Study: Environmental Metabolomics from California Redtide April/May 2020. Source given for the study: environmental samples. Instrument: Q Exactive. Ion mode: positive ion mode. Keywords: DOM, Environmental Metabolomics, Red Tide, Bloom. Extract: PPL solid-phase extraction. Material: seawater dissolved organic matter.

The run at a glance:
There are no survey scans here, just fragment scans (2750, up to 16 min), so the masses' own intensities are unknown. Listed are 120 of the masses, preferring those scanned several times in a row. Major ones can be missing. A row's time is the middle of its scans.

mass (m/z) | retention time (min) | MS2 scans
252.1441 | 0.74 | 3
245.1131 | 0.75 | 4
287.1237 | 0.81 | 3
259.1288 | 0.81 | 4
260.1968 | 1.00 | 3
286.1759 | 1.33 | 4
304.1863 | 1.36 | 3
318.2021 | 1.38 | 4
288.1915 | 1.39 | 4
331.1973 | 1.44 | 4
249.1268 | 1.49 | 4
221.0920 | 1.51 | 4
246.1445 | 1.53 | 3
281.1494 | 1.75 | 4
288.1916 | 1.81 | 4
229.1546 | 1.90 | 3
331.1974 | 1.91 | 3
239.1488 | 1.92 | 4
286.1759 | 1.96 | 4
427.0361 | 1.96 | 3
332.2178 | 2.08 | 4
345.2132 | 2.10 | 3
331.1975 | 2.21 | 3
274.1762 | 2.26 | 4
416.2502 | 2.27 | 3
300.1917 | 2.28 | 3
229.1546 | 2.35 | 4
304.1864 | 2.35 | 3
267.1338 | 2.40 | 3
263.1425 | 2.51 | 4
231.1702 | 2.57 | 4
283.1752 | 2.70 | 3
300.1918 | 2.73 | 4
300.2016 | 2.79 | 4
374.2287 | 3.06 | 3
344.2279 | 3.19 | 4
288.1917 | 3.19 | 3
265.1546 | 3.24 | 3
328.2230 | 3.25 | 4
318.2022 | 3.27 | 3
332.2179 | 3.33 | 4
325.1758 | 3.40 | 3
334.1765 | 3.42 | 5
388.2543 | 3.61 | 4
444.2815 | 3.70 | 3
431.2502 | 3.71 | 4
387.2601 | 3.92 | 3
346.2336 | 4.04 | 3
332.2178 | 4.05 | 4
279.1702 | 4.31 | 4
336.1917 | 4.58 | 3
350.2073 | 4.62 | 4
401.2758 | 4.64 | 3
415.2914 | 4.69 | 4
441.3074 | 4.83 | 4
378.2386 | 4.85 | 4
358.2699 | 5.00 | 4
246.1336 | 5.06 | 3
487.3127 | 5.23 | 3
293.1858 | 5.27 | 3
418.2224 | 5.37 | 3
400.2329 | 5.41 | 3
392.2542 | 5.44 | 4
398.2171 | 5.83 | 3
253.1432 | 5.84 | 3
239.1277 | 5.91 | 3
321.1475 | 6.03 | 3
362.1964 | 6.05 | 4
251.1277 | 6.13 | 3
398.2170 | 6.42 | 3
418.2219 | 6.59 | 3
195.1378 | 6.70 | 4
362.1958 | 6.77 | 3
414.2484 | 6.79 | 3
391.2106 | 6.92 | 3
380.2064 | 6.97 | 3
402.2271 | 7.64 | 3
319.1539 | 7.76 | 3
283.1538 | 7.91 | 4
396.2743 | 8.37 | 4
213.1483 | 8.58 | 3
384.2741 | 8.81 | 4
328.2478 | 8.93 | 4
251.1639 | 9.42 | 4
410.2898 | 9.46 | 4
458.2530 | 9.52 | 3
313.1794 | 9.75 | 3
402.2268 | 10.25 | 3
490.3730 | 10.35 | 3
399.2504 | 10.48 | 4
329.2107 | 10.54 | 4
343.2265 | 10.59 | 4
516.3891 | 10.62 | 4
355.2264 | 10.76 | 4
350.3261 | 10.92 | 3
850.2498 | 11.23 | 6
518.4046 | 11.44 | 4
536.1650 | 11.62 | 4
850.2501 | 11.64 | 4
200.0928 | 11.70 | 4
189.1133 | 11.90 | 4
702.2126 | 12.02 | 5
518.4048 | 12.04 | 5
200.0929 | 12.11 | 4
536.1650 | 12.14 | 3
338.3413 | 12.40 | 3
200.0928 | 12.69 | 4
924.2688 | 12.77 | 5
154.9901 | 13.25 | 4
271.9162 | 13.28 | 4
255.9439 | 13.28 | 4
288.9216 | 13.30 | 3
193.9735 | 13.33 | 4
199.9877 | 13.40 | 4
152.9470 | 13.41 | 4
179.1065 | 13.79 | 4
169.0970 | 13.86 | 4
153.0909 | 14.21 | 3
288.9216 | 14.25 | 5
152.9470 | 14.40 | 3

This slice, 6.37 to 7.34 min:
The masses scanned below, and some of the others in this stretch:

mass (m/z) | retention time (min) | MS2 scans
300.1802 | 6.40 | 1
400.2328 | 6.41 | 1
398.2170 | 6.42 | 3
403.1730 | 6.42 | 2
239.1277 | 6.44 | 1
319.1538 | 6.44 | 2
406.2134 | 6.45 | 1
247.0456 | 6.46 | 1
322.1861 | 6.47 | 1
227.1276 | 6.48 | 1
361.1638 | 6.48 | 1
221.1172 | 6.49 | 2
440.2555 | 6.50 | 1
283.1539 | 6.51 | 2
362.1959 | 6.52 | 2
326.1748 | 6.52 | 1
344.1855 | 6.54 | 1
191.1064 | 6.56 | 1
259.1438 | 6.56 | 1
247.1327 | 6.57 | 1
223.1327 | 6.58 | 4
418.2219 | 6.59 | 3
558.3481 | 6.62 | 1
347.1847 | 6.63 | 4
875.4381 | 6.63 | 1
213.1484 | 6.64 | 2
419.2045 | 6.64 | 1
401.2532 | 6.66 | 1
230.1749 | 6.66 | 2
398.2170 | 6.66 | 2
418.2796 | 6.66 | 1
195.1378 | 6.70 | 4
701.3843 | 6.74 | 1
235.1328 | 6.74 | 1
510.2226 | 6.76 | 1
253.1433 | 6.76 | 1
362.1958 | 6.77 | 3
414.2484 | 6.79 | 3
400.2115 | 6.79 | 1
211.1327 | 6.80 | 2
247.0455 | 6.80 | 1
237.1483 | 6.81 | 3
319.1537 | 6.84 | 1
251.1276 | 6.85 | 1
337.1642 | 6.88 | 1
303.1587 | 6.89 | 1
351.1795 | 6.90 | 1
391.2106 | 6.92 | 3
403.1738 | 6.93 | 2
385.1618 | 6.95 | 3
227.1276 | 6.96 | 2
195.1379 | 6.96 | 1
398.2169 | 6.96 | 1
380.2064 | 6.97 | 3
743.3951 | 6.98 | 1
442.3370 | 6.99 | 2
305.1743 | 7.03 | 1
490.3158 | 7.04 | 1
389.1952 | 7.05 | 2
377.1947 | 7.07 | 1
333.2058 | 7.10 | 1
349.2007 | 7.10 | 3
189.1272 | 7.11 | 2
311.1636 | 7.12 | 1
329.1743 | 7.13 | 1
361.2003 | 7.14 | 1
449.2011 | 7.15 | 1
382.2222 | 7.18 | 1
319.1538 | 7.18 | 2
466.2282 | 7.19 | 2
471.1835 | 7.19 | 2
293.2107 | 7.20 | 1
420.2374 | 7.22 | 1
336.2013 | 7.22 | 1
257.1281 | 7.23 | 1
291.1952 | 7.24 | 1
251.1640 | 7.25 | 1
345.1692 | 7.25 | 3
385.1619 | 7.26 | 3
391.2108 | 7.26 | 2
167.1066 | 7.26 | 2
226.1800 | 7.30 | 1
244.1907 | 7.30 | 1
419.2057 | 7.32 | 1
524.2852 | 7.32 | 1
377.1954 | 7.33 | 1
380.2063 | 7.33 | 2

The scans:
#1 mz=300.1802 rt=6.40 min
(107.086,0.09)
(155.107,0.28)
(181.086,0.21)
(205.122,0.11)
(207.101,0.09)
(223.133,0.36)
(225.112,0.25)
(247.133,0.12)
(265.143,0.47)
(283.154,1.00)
Ion C15H26NO5+, likely [M+NH4]+ of C15H22O5; structure open.

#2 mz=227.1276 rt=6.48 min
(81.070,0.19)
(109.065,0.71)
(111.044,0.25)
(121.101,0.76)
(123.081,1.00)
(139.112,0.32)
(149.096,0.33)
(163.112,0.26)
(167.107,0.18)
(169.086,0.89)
Ion formula C12H19O4+; adduct and structure open.

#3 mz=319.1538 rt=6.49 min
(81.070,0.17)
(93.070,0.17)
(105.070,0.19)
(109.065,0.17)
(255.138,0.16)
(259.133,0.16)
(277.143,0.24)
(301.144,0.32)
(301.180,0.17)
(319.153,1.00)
Ion formula C18H23O5+; adduct and structure open.

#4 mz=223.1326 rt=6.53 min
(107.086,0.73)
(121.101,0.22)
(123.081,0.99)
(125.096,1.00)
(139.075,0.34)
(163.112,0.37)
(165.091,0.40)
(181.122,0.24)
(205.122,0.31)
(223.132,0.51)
Ion formula C13H19O3+; adduct and structure open.

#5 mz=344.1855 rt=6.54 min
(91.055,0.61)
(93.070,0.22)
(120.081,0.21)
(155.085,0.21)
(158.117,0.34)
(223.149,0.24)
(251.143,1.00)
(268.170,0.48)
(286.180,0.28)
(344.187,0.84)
Ion formula C20H26NO4+; adduct and structure open.

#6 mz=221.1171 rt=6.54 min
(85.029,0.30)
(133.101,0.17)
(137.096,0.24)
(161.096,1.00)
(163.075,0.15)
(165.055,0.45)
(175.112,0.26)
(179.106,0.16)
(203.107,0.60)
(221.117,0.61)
Ion formula C13H17O3+; adduct and structure open.

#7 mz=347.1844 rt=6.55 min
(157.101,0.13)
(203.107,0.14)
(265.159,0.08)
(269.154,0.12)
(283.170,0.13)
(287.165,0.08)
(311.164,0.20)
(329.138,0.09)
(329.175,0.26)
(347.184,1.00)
Ion formula C20H27O5+; adduct and structure open.

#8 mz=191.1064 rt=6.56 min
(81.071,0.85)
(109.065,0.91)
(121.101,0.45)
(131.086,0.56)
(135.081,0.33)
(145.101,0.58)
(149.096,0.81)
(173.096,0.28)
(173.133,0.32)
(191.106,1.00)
Ion formula C12H15O2+; adduct and structure open.

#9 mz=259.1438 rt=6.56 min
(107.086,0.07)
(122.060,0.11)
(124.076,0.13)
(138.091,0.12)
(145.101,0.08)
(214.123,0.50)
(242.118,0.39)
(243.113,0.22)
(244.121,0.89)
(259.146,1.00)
Ion C15H19N2O2+, likely [M+H]+ of C15H18N2O2; structure open.

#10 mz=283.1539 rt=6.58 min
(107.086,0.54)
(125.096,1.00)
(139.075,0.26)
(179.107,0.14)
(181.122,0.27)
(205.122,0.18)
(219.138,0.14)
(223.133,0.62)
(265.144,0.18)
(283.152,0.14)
Ion C15H23O5+, likely [M+H]+ of C15H22O5; structure open.
Chance of each structure for C15H22O5 [M+H]+:
artemisinin, CC1CCC2C(C)C(=O)OC3OC4(C)CCC1C32OO4 (0.09)
CC1CCC2CC(=O)OC3(C)OC4(C)CCC1C23OO4 (0.04)
CC1COC2OC3(C)CCC4C(C)C(=O)CC1C24OO3 (0.04)
other (0.83)

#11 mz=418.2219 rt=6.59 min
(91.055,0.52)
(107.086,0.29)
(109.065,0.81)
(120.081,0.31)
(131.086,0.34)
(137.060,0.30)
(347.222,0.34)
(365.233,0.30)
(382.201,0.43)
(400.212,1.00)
Ion formula C23H32NO6+; adduct and structure open.

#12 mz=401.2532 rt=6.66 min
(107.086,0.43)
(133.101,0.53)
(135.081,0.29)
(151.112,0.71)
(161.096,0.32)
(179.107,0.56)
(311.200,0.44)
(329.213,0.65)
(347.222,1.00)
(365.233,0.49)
Ion C21H37O7+, likely [M+H]+ of C21H36O7; structure open.

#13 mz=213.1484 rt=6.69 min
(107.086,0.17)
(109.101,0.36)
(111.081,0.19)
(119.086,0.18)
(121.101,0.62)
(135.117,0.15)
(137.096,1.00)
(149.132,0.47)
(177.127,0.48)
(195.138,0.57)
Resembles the [M+H]+ spectrum of Loliolide (CC1(C)CC(O)CC2(C)OC(=O)C=C12, m/z 197.1172); the precursor differs by +CH4. That gives C12H20O3 ([M+H]+). The link is tentative.

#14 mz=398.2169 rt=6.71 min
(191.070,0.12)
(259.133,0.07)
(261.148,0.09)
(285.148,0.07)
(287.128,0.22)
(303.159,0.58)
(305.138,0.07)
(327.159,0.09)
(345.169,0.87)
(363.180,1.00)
Ion C20H32NO7+, likely [M+NH4]+ of C20H28O7; structure open.

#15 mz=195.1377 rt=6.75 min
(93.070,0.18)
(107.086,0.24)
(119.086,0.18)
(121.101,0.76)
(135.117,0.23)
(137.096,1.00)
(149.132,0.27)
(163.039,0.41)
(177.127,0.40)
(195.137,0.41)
Appears at about the same time as scan 13, and together they fit one molecule, C12H20O3, as [M+H]+ there and [M+H-H2O]+ here. So this ion is probably C12H19O2+.

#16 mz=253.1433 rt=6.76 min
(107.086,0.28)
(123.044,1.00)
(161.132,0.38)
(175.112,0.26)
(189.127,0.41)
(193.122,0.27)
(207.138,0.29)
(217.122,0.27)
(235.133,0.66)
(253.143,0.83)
Ion C14H21O4+, likely [M+H]+ of C14H20O4; structure open.

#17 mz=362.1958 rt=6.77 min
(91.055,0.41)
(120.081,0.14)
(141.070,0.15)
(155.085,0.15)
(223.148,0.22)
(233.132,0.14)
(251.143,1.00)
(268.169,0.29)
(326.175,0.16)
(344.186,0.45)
Ion formula C20H28NO5+; adduct and structure open.

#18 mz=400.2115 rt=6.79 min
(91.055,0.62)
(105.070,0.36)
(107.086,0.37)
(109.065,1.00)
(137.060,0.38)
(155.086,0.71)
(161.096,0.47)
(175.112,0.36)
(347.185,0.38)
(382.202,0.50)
Ion formula C23H30NO5+; adduct and structure open.

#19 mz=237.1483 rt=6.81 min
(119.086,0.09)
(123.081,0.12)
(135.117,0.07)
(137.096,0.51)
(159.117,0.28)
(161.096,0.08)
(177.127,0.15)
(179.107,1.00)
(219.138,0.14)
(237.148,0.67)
Ion C14H21O3+, likely [M+H]+ of C14H20O3; structure open.
Chance of each structure for C14H20O3 [M+H]+:
CC(=O)C=C(C)C12OOC(C=C1C)CC2(C)C (0.39)
CC(=O)C=C(C)C12OC1(C)C1OC1CC2(C)C (0.07)
CC(=O)C=CC12OC1(C)C1(CCC2(C)C)CO1 (0.05)
other (0.49)

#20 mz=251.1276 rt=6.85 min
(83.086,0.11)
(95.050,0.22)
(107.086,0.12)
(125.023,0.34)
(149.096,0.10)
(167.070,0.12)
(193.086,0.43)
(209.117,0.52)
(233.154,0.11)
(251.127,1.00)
Ion formula C14H19O4+; adduct and structure open.

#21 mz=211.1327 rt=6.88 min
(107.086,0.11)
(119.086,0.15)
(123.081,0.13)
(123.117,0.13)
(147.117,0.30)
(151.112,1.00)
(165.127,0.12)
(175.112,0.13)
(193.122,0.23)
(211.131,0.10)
Ion C12H19O3+, likely [M+H]+ of C12H18O3; structure open.

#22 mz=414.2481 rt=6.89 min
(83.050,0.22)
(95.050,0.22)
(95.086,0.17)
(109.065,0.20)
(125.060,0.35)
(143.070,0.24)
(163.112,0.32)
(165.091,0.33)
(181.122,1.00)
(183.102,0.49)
Ion formula C21H36NO7+; adduct and structure open.

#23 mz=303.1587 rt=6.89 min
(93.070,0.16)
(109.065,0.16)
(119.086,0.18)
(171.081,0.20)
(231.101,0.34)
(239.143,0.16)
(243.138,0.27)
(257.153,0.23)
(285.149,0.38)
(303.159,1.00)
Ion formula C18H23O4+; adduct and structure open.

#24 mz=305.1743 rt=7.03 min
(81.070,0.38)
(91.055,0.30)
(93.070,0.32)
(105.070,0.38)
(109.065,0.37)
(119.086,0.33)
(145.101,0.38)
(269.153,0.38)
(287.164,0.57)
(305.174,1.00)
Ion formula C18H25O4+; adduct and structure open.

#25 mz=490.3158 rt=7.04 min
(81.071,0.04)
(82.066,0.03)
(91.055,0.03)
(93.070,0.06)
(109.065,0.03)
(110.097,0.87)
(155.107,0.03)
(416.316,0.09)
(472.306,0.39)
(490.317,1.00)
Ion formula C28H44NO6+; adduct and structure open.

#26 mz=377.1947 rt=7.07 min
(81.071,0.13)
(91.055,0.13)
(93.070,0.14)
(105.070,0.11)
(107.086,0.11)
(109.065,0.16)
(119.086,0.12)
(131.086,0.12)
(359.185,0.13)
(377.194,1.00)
Ion formula C21H29O6+; adduct and structure open.

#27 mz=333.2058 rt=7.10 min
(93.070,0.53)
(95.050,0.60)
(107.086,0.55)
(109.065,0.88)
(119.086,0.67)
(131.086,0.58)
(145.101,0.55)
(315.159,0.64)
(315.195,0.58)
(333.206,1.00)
Ion formula C20H29O4+; adduct and structure open.

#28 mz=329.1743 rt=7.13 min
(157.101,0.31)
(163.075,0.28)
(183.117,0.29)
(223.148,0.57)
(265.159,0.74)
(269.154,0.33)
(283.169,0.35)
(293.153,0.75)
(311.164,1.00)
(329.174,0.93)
Ion formula C20H25O4+; adduct and structure open.

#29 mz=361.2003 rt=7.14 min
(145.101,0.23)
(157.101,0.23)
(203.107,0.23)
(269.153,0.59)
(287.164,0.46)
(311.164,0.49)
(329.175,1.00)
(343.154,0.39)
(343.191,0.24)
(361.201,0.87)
Ion formula C21H29O5+; adduct and structure open.

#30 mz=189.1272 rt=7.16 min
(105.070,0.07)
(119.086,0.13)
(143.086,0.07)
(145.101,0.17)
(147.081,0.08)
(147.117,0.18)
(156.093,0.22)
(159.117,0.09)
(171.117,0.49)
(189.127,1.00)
Ion formula C13H17O+; adduct and structure open. Possibly formed in the source.

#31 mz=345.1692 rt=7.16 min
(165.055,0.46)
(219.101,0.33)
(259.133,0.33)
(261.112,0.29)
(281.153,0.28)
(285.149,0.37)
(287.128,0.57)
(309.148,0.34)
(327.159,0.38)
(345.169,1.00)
Ion formula C20H25O5+; adduct and structure open.

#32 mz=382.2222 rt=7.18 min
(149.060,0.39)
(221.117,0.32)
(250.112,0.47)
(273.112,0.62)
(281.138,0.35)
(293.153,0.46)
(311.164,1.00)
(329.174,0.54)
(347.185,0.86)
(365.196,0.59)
Ion C20H32NO6+, likely [M+NH4]+ of C20H28O6; structure open.

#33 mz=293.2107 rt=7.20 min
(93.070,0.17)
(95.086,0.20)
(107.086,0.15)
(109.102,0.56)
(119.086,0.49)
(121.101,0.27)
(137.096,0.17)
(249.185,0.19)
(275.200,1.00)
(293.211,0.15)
Ion formula C18H29O3+; adduct and structure open.

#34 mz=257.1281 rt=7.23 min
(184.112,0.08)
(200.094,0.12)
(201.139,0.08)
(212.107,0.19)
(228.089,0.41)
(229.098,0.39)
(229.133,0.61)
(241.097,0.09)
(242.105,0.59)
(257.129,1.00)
Ion formula C15H17N2O2+; adduct and structure open.

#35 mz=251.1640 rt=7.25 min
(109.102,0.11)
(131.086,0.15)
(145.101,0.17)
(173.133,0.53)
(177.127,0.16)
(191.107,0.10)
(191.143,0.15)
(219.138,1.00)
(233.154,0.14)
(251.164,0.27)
Ion C15H23O3+, likely [M+H]+ of C15H22O3; structure open.

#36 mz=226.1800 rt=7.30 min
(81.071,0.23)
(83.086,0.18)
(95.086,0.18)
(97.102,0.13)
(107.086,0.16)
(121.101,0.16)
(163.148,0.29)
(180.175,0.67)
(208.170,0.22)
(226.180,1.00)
Level 3: related to the [M+H-H2O]+ ion of Brassylic acid, O=C(O)CCCCCCCCCCCC(=O)O, with +HN -O (-0.9840 Da). Ion formula C13H24NO2+. Treat the relationship as a lead only.

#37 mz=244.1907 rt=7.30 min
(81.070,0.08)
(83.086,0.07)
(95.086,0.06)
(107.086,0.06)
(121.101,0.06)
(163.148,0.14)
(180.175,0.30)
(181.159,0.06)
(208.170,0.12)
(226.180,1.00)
Ion C13H26NO3+, likely [M+H]+ of C13H25NO3; structure open. Class: Fatty Acyls.
Chance of each structure for C13H25NO3 [M+H]+:
13-amino-13-oxotridecanoic acid, NC(=O)CCCCCCCCCCCC(=O)O (in silico) (0.21)
other (0.79)

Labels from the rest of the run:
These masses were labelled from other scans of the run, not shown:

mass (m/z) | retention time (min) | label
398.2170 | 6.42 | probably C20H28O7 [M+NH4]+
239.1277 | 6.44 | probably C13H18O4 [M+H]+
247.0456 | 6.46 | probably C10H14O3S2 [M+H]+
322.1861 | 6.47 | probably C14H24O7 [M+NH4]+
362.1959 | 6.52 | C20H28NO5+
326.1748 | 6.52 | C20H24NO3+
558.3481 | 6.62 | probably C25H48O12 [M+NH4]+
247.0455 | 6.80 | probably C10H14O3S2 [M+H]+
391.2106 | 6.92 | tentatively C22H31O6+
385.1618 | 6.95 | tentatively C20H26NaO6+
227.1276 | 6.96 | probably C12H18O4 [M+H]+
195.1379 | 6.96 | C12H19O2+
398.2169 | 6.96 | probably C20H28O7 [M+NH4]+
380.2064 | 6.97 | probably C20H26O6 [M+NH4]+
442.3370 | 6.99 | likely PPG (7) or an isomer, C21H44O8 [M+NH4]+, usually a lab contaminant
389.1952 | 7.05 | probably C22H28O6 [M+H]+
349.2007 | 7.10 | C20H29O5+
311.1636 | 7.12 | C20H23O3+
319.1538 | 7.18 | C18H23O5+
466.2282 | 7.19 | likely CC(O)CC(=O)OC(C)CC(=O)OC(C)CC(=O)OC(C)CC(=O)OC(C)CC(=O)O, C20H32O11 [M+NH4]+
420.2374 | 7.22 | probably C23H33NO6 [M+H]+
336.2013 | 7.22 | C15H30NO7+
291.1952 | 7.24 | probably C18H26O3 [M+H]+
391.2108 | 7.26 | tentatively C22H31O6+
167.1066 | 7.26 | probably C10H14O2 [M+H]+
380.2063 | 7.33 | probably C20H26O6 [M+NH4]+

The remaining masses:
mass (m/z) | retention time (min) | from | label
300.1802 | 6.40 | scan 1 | probably C15H22O5 [M+NH4]+
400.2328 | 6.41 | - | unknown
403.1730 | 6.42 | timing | probably [M+Na]+ of the molecule that gives 398.2170 (C20H28O7)
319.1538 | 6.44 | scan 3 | C18H23O5+
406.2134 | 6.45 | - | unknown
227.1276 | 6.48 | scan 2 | C12H19O4+
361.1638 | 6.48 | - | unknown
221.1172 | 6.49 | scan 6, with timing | probably [M+H-H2O]+ of the molecule that gives 239.1277 (C13H18O4)
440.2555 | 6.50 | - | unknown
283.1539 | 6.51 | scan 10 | probably C15H22O5 [M+H]+
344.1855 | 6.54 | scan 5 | C20H26NO4+
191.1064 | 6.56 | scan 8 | C12H15O2+
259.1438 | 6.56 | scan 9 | probably C15H18N2O2 [M+H]+
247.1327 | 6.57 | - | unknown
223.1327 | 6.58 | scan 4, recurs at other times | C13H19O3+ (perhaps background, or a peak's tail)
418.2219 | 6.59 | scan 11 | C23H32NO6+
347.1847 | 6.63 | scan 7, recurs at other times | C20H27O5+ (perhaps background, or a peak's tail)
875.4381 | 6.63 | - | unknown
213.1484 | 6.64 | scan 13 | probably C12H20O3 [M+H]+
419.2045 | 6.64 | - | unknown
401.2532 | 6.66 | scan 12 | probably C21H36O7 [M+H]+
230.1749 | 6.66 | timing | probably [M+NH4]+ of the molecule that gives 213.1484 (C12H20O3)
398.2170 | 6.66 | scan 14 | probably C20H28O7 [M+NH4]+
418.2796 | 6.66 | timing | probably [M+NH4]+ of the molecule that gives 401.2532 (C21H36O7)
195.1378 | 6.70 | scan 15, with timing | probably [M+H-H2O]+ of the molecule that gives 213.1484 (C12H20O3)
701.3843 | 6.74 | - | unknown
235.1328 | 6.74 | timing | probably [M+H-H2O]+ of the molecule that gives 253.1433 (C14H20O4)
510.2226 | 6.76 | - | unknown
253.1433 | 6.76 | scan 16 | probably C14H20O4 [M+H]+
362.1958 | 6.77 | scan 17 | C20H28NO5+
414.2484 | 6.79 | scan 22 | C21H36NO7+
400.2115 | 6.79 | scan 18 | C23H30NO5+
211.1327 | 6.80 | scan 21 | probably C12H18O3 [M+H]+
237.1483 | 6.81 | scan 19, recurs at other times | probably C14H20O3 [M+H]+ (perhaps background, or a peak's tail)
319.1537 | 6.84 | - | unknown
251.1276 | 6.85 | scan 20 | C14H19O4+
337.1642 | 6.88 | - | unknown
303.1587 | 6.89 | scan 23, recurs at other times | C18H23O4+ (perhaps background, or a peak's tail)
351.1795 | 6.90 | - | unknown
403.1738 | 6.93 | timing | probably [M+Na]+ of the molecule that gives 398.2169 (C20H28O7)
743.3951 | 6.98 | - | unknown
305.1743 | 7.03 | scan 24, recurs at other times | C18H25O4+ (perhaps background, or a peak's tail)
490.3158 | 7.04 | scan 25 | C28H44NO6+
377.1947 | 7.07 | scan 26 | C21H29O6+
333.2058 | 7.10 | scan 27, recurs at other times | C20H29O4+ (perhaps background, or a peak's tail)
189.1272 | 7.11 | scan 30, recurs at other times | C13H17O+ (perhaps background, or a peak's tail)
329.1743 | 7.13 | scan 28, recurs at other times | C20H25O4+ (perhaps background, or a peak's tail)
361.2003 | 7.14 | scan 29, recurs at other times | C21H29O5+ (perhaps background, or a peak's tail)
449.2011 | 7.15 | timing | probably [M+H]+ of the molecule that gives 466.2282 (C20H32O11)
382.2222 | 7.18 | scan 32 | probably C20H28O6 [M+NH4]+
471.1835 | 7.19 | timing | probably [M+Na]+ of the molecule that gives 466.2282 (C20H32O11)
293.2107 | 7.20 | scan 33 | C18H29O3+
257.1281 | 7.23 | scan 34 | C15H17N2O2+
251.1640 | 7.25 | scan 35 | probably C15H22O3 [M+H]+
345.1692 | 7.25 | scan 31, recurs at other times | C20H25O5+ (perhaps background, or a peak's tail)
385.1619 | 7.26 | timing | probably [M+Na]+ of the molecule that gives 380.2063 (C20H26O6)
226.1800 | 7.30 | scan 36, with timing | probably [M+H-H2O]+ of the molecule that gives 244.1907 (C13H25NO3)
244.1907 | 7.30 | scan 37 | probably C13H25NO3 [M+H]+
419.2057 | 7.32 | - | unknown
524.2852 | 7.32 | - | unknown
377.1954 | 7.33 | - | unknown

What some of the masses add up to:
- At 6.42 min, 2 masses probably come from one molecule, C20H28O7: 398.2170 [M+NH4]+ and 403.1730 [M+Na]+.
- At 6.44 min, 2 masses probably come from one molecule, C13H18O4: 239.1277 [M+H]+ and 221.1172 [M+H-H2O]+.
- At 6.64 min, 3 masses probably come from one molecule, C12H20O3: 213.1484 [M+H]+, 230.1749 [M+NH4]+ and 195.1378 [M+H-H2O]+.
- At 6.66 min, 2 masses probably come from one molecule, C21H36O7: 401.2532 [M+H]+ and 418.2796 [M+NH4]+.
- At 6.76 min, 2 masses probably come from one molecule, C14H20O4: 253.1433 [M+H]+ and 235.1328 [M+H-H2O]+.
- At 6.96 min, 2 masses probably come from one molecule, C20H28O7: 398.2169 [M+NH4]+ and 403.1738 [M+Na]+.
- At 7.19 min, 3 masses probably come from one molecule, likely CC(O)CC(=O)OC(C)CC(=O)OC(C)CC(=O)OC(C)CC(=O)OC(C)CC(=O)O (C20H32O11): 466.2282 [M+NH4]+, 449.2011 [M+H]+ and 471.1835 [M+Na]+.
- At 7.30 min, 2 masses probably come from one molecule, C13H25NO3: 244.1907 [M+H]+ and 226.1800 [M+H-H2O]+.
- At 7.33 min, 2 masses probably come from one molecule, C20H26O6: 380.2063 [M+NH4]+ and 385.1619 [M+Na]+.